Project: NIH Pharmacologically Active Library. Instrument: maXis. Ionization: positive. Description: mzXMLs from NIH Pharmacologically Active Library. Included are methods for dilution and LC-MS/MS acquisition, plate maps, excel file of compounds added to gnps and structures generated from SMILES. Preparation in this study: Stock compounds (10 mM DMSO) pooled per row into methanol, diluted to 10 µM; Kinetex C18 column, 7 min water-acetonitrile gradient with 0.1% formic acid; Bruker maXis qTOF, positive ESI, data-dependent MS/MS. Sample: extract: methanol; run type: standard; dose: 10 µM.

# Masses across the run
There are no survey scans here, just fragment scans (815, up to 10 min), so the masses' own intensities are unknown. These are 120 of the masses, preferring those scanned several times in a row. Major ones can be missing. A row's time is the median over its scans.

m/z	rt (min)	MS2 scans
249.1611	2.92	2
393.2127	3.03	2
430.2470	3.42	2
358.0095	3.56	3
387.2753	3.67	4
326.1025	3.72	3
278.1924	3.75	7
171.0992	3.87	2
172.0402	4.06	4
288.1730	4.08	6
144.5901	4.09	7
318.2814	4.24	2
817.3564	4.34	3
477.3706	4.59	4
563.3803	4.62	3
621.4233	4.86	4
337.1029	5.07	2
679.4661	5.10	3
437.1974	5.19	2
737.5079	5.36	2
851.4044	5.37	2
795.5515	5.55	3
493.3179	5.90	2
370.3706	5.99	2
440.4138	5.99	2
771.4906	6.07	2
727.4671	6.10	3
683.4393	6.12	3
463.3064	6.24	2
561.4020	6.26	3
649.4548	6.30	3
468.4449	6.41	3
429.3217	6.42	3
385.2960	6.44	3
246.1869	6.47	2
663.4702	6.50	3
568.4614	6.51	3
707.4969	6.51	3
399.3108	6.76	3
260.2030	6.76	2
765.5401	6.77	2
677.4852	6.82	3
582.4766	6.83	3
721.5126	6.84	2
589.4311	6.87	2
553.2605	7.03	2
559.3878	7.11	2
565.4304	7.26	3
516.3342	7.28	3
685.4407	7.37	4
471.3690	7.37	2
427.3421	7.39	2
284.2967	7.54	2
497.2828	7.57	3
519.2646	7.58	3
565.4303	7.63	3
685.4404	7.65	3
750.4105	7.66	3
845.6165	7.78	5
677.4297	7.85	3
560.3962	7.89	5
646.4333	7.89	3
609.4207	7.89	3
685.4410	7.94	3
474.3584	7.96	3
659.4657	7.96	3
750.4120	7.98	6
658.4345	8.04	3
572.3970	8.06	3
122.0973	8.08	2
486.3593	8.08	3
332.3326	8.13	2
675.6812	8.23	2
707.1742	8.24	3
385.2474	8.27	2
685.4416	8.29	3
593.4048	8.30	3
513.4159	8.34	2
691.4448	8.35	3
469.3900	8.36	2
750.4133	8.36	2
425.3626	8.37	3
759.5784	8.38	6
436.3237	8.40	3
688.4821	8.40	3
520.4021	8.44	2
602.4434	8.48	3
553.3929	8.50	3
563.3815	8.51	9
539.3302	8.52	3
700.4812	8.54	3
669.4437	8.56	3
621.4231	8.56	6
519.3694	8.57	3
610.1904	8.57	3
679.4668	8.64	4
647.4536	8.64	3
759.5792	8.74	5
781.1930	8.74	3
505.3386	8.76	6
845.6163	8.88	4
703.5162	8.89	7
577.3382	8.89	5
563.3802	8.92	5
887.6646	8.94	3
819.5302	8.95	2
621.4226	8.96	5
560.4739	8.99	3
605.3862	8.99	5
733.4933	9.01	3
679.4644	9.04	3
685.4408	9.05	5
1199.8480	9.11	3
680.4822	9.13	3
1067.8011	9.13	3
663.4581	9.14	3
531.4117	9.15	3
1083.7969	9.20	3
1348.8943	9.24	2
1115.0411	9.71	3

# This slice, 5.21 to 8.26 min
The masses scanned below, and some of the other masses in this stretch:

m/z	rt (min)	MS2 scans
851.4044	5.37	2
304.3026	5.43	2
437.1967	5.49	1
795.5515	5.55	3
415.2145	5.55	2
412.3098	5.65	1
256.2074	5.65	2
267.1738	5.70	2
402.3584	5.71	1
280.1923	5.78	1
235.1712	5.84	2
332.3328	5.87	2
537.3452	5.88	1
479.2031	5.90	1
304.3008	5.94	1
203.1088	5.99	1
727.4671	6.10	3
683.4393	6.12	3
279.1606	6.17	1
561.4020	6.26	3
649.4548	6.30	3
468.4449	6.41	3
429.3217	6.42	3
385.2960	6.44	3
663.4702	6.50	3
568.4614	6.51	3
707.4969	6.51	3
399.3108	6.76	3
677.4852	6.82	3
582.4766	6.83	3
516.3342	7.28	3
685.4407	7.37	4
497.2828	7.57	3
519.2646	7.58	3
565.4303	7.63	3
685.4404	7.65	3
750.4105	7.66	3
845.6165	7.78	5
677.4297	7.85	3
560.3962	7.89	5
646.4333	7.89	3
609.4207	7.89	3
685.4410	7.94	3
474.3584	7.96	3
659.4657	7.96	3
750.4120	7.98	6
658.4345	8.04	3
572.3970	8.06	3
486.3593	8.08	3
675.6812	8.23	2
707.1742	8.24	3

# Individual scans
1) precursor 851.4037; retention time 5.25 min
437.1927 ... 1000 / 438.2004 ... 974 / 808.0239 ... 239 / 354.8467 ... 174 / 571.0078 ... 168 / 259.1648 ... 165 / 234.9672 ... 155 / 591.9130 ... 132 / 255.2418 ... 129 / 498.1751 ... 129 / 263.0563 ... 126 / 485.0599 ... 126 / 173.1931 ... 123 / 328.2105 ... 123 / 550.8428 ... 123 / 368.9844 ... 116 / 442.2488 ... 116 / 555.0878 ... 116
Tentative composition C48H60NaO12+. This scan alone may not settle the call.
Peak formulas, by exact mass: 259.1648 C15H24NaO2+ | 263.0563 C13H11O6+ | 555.0878 C28H20NaO11+

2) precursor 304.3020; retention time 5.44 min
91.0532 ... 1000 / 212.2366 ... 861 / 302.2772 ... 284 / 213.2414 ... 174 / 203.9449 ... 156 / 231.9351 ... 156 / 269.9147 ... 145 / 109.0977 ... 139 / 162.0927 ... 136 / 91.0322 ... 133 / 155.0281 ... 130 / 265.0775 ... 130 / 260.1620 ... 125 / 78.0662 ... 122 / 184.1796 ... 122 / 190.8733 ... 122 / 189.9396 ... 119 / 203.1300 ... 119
[M]+ of C21H38N; a weak lead is Benzododecinium, CCCCCCCCCCCC[N+](C)(C)Cc1ccccc1 or something close to it. Much of the strong signal is not assigned to this ion.

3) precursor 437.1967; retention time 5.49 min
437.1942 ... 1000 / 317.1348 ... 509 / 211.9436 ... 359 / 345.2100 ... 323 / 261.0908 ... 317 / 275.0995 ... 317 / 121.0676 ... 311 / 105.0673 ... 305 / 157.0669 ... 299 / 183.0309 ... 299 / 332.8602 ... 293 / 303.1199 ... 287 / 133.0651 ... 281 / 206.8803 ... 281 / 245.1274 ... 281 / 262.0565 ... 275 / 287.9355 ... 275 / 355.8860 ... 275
Tentative composition C24H30NaO6+. Another ion of the same compound would help confirm this. Much of the strong signal is not assigned to this ion.

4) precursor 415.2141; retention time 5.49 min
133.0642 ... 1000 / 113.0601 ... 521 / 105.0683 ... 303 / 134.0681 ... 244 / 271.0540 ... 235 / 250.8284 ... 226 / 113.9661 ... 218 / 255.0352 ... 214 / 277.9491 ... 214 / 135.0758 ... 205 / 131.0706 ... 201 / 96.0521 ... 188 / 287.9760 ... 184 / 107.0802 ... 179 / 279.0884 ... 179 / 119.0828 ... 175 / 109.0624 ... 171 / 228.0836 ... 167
Tentative composition C24H31O6+. This scan alone may not settle the call. Much of the strong signal is not assigned to this ion.

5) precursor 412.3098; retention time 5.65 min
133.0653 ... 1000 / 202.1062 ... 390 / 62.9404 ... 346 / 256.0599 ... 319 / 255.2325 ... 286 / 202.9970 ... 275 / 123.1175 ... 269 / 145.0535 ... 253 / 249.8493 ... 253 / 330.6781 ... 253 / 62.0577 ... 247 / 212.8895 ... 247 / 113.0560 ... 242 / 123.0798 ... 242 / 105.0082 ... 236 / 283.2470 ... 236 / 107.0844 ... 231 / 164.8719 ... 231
Tentative composition C23H42NO5+. This scan alone may not settle the call. Much of the strong signal is not assigned to this ion.

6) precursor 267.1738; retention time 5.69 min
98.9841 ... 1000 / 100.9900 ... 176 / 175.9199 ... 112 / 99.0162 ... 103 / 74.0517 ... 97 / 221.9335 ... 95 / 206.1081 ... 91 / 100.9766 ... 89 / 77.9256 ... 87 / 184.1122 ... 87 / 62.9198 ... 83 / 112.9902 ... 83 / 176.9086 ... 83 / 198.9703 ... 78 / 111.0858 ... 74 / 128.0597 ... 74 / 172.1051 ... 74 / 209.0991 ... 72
Likely formula C12H27O4P ([M+H]+, ion C12H28O4P+). This scan alone may not settle the call.
Peak formulas, by exact mass: 98.9841 H4O4P+

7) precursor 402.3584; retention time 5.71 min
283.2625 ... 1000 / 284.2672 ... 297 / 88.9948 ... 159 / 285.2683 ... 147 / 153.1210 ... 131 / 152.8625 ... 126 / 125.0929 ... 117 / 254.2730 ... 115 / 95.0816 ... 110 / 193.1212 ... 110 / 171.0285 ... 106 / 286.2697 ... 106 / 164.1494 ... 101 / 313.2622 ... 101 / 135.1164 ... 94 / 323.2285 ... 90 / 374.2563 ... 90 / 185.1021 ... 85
Tentative composition C23H48NO4+. Much of the strong signal is not assigned to this ion.

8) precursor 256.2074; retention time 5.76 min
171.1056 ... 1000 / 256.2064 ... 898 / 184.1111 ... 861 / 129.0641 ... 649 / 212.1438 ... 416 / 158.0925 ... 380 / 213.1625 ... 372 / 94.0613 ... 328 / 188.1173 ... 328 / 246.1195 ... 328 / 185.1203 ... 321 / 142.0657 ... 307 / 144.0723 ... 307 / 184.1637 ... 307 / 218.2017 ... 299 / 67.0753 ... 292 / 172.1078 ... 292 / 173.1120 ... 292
Tentative composition C18H26N+. This scan alone may not settle the call. Much of the strong signal is not assigned to this ion.

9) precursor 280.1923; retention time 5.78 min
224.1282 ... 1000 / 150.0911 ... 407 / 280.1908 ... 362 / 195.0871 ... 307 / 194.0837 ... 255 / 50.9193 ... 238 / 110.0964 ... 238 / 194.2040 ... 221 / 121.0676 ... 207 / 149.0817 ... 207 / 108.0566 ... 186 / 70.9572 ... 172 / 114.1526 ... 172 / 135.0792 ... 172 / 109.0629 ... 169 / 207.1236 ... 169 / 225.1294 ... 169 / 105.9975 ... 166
Tentative composition C16H26NO3+.
Peak formulas, by exact mass: 109.0629 C7H9O+ | 110.0964 C7H12N+ | 135.0792 C9H11O+ | 150.0911 C9H12NO+ | 224.1282 C12H18NO3+ (C4H8 lost) | 280.1908 C16H26NO3+ precursor

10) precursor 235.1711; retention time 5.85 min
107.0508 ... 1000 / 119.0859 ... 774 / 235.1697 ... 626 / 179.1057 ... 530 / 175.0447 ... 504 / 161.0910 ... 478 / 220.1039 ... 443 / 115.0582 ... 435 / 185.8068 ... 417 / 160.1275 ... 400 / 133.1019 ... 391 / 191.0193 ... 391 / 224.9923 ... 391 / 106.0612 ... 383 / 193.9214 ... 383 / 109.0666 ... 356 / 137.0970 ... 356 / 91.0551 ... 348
Tentative composition C15H23O2+. Much of the strong signal is not assigned to this ion.

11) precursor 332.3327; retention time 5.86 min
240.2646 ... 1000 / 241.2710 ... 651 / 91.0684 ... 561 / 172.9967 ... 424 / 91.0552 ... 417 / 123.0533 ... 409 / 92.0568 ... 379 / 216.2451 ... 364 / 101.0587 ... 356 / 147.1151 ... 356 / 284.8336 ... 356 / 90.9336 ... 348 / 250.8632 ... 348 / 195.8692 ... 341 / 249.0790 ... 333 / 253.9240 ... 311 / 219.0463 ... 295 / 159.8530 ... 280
Tentative composition C23H42N+. Much of the strong signal is not assigned to this ion.

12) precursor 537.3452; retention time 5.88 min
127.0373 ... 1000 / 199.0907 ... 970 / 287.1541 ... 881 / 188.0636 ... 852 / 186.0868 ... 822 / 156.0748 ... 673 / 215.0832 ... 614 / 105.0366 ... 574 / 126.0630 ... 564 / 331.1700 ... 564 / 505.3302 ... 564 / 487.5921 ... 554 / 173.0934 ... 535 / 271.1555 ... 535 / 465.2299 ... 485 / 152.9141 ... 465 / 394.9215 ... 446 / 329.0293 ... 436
Tentative composition C28H50NaO8+. This scan alone may not settle the call.

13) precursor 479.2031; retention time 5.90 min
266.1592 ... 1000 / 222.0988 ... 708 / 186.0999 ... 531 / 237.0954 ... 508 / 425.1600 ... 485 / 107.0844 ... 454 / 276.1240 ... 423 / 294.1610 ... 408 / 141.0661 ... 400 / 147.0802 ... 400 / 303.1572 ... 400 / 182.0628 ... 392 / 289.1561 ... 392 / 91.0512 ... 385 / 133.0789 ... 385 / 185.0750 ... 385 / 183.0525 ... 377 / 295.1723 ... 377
Tentative composition C26H33ClFO5+.
Peak formulas, by exact mass: 107.0844 C8H11+ | 133.0789 C7H14Cl+ | 295.1723 C17H24FO3+

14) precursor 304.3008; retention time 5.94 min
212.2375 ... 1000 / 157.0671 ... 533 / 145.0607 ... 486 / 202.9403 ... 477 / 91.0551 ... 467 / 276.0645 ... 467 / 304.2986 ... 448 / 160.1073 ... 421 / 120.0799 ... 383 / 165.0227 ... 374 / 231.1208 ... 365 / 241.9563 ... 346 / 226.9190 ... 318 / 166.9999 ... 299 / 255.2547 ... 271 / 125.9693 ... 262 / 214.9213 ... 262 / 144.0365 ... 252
[M]+ of C21H38N: Benzododecinium, CCCCCCCCCCCC[N+](C)(C)Cc1ccccc1, or an isomer much like it. Much of the strong signal is not assigned to this ion.

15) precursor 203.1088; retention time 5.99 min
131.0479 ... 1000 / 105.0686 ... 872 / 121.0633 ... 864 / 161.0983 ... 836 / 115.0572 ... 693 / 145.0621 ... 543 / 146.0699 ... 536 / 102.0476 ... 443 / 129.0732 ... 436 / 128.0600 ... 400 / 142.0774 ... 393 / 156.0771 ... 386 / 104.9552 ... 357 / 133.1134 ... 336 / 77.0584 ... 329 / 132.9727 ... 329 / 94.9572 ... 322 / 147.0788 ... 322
The ion is C13H15O2+. This scan alone may not settle the call. Much of the strong signal is not assigned to this ion.

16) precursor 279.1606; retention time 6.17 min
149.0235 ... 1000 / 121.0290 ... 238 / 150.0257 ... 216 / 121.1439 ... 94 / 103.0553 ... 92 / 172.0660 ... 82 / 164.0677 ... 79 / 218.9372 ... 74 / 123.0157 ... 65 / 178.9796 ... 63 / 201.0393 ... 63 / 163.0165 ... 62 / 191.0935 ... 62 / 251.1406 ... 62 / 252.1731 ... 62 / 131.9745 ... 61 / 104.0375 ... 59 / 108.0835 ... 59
The ion is C16H23O4+. Likely class: Benzene and substituted derivatives.
Peak formulas, by exact mass: 103.0553 C8H7+ | 121.0290 C7H5O2+ | 149.0235 C8H5O3+
Candidates for C16H22O4 [M+H]+, with the chance of each: Dibutyl phthalate, CCCCOC(=O)c1ccccc1C(=O)OCCCC, p=0.32 | Diisobutyl phthalate, CC(C)COC(=O)c1ccccc1C(=O)OCC(C)C, p=0.05 | none of these, p=0.63

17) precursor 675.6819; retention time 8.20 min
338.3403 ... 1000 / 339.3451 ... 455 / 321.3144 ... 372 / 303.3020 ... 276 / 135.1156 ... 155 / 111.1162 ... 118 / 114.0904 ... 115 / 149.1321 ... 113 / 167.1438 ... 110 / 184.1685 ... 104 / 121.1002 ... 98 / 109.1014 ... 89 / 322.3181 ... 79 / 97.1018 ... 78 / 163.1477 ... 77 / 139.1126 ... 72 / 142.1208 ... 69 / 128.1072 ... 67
The ion is C44H87N2O2+. Likely class: Fatty Acyls.
Peak formulas, by exact mass: 97.1018 C7H13+ | 109.1014 C8H13+ | 111.1162 C8H15+ | 114.0904 C6H12NO+ | 121.1002 C9H13+ | 128.1072 C7H14NO+ | 135.1156 C10H15+ | 139.1126 C9H15O+ | 142.1208 C8H16NO+ | 149.1321 C11H17+ | 163.1477 C12H19+ | 167.1438 C11H19O+ | 184.1685 C11H22NO+ | 321.3144 C22H41O+ | 338.3403 C22H44NO+

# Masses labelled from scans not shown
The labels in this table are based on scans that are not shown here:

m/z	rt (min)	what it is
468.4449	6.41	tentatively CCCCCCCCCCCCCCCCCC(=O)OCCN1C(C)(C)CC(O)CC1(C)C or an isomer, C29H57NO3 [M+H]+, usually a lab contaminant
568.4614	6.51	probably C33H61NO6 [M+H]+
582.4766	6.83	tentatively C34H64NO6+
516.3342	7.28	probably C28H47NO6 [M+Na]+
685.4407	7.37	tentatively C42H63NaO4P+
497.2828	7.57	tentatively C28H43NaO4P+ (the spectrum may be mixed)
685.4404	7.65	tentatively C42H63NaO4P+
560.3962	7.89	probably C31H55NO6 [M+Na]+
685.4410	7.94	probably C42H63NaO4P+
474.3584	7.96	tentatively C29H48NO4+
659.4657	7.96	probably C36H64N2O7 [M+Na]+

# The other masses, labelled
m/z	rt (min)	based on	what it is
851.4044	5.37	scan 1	tentatively C48H60NaO12+
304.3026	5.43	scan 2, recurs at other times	tentatively Benzododecinium or an isomer, C21H38N [M]+ (the spectrum may be mixed), usually a lab contaminant (perhaps background, or a peak's tail)
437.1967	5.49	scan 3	tentatively C24H30NaO6+ (the spectrum may be mixed)
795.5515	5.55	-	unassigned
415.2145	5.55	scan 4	tentatively C24H31O6+ (the spectrum may be mixed)
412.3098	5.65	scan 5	tentatively C23H42NO5+ (the spectrum may be mixed)
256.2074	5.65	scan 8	tentatively C18H26N+ (the spectrum may be mixed)
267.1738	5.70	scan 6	probably C12H27O4P [M+H]+
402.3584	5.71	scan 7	tentatively C23H48NO4+ (the spectrum may be mixed)
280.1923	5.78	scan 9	tentatively C16H26NO3+
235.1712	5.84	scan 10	tentatively C15H23O2+ (the spectrum may be mixed)
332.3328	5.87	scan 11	tentatively C23H42N+ (the spectrum may be mixed)
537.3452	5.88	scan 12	tentatively C28H50NaO8+, in a PEG-type series, so probably a contaminant
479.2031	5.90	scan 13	tentatively C26H33ClFO5+
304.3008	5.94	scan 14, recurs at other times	likely Benzododecinium or an isomer, C21H38N [M]+ (the spectrum may be mixed), usually a lab contaminant (perhaps background, or a peak's tail)
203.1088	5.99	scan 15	probably C13H15O2+ (the spectrum may be mixed)
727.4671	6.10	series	probably a PEG-type polymer or detergent, in a series with steps of C2H4O
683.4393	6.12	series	probably a PEG-type polymer or detergent, in a series with steps of C2H4O
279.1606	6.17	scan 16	C16H23O4+
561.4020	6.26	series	probably a PEG-type polymer or detergent, in a series with steps of C2H4O
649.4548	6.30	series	probably a PEG-type polymer or detergent, in a series with steps of C2H4O
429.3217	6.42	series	probably a PEG-type polymer or detergent, in a series with steps of C2H4O
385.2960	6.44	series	probably a PEG-type polymer or detergent, in a series with steps of C2H4O
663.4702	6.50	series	probably a PEG-type polymer or detergent, in a series with steps of C2H4O
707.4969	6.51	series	probably a PEG-type polymer or detergent, in a series with steps of C2H4O
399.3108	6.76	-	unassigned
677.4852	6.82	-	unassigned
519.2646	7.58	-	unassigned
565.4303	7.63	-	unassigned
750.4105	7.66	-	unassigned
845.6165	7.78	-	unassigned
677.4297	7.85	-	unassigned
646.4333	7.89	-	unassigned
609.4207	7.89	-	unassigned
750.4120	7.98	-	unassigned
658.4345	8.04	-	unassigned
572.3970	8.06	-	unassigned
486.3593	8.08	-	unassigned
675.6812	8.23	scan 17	C44H87N2O2+
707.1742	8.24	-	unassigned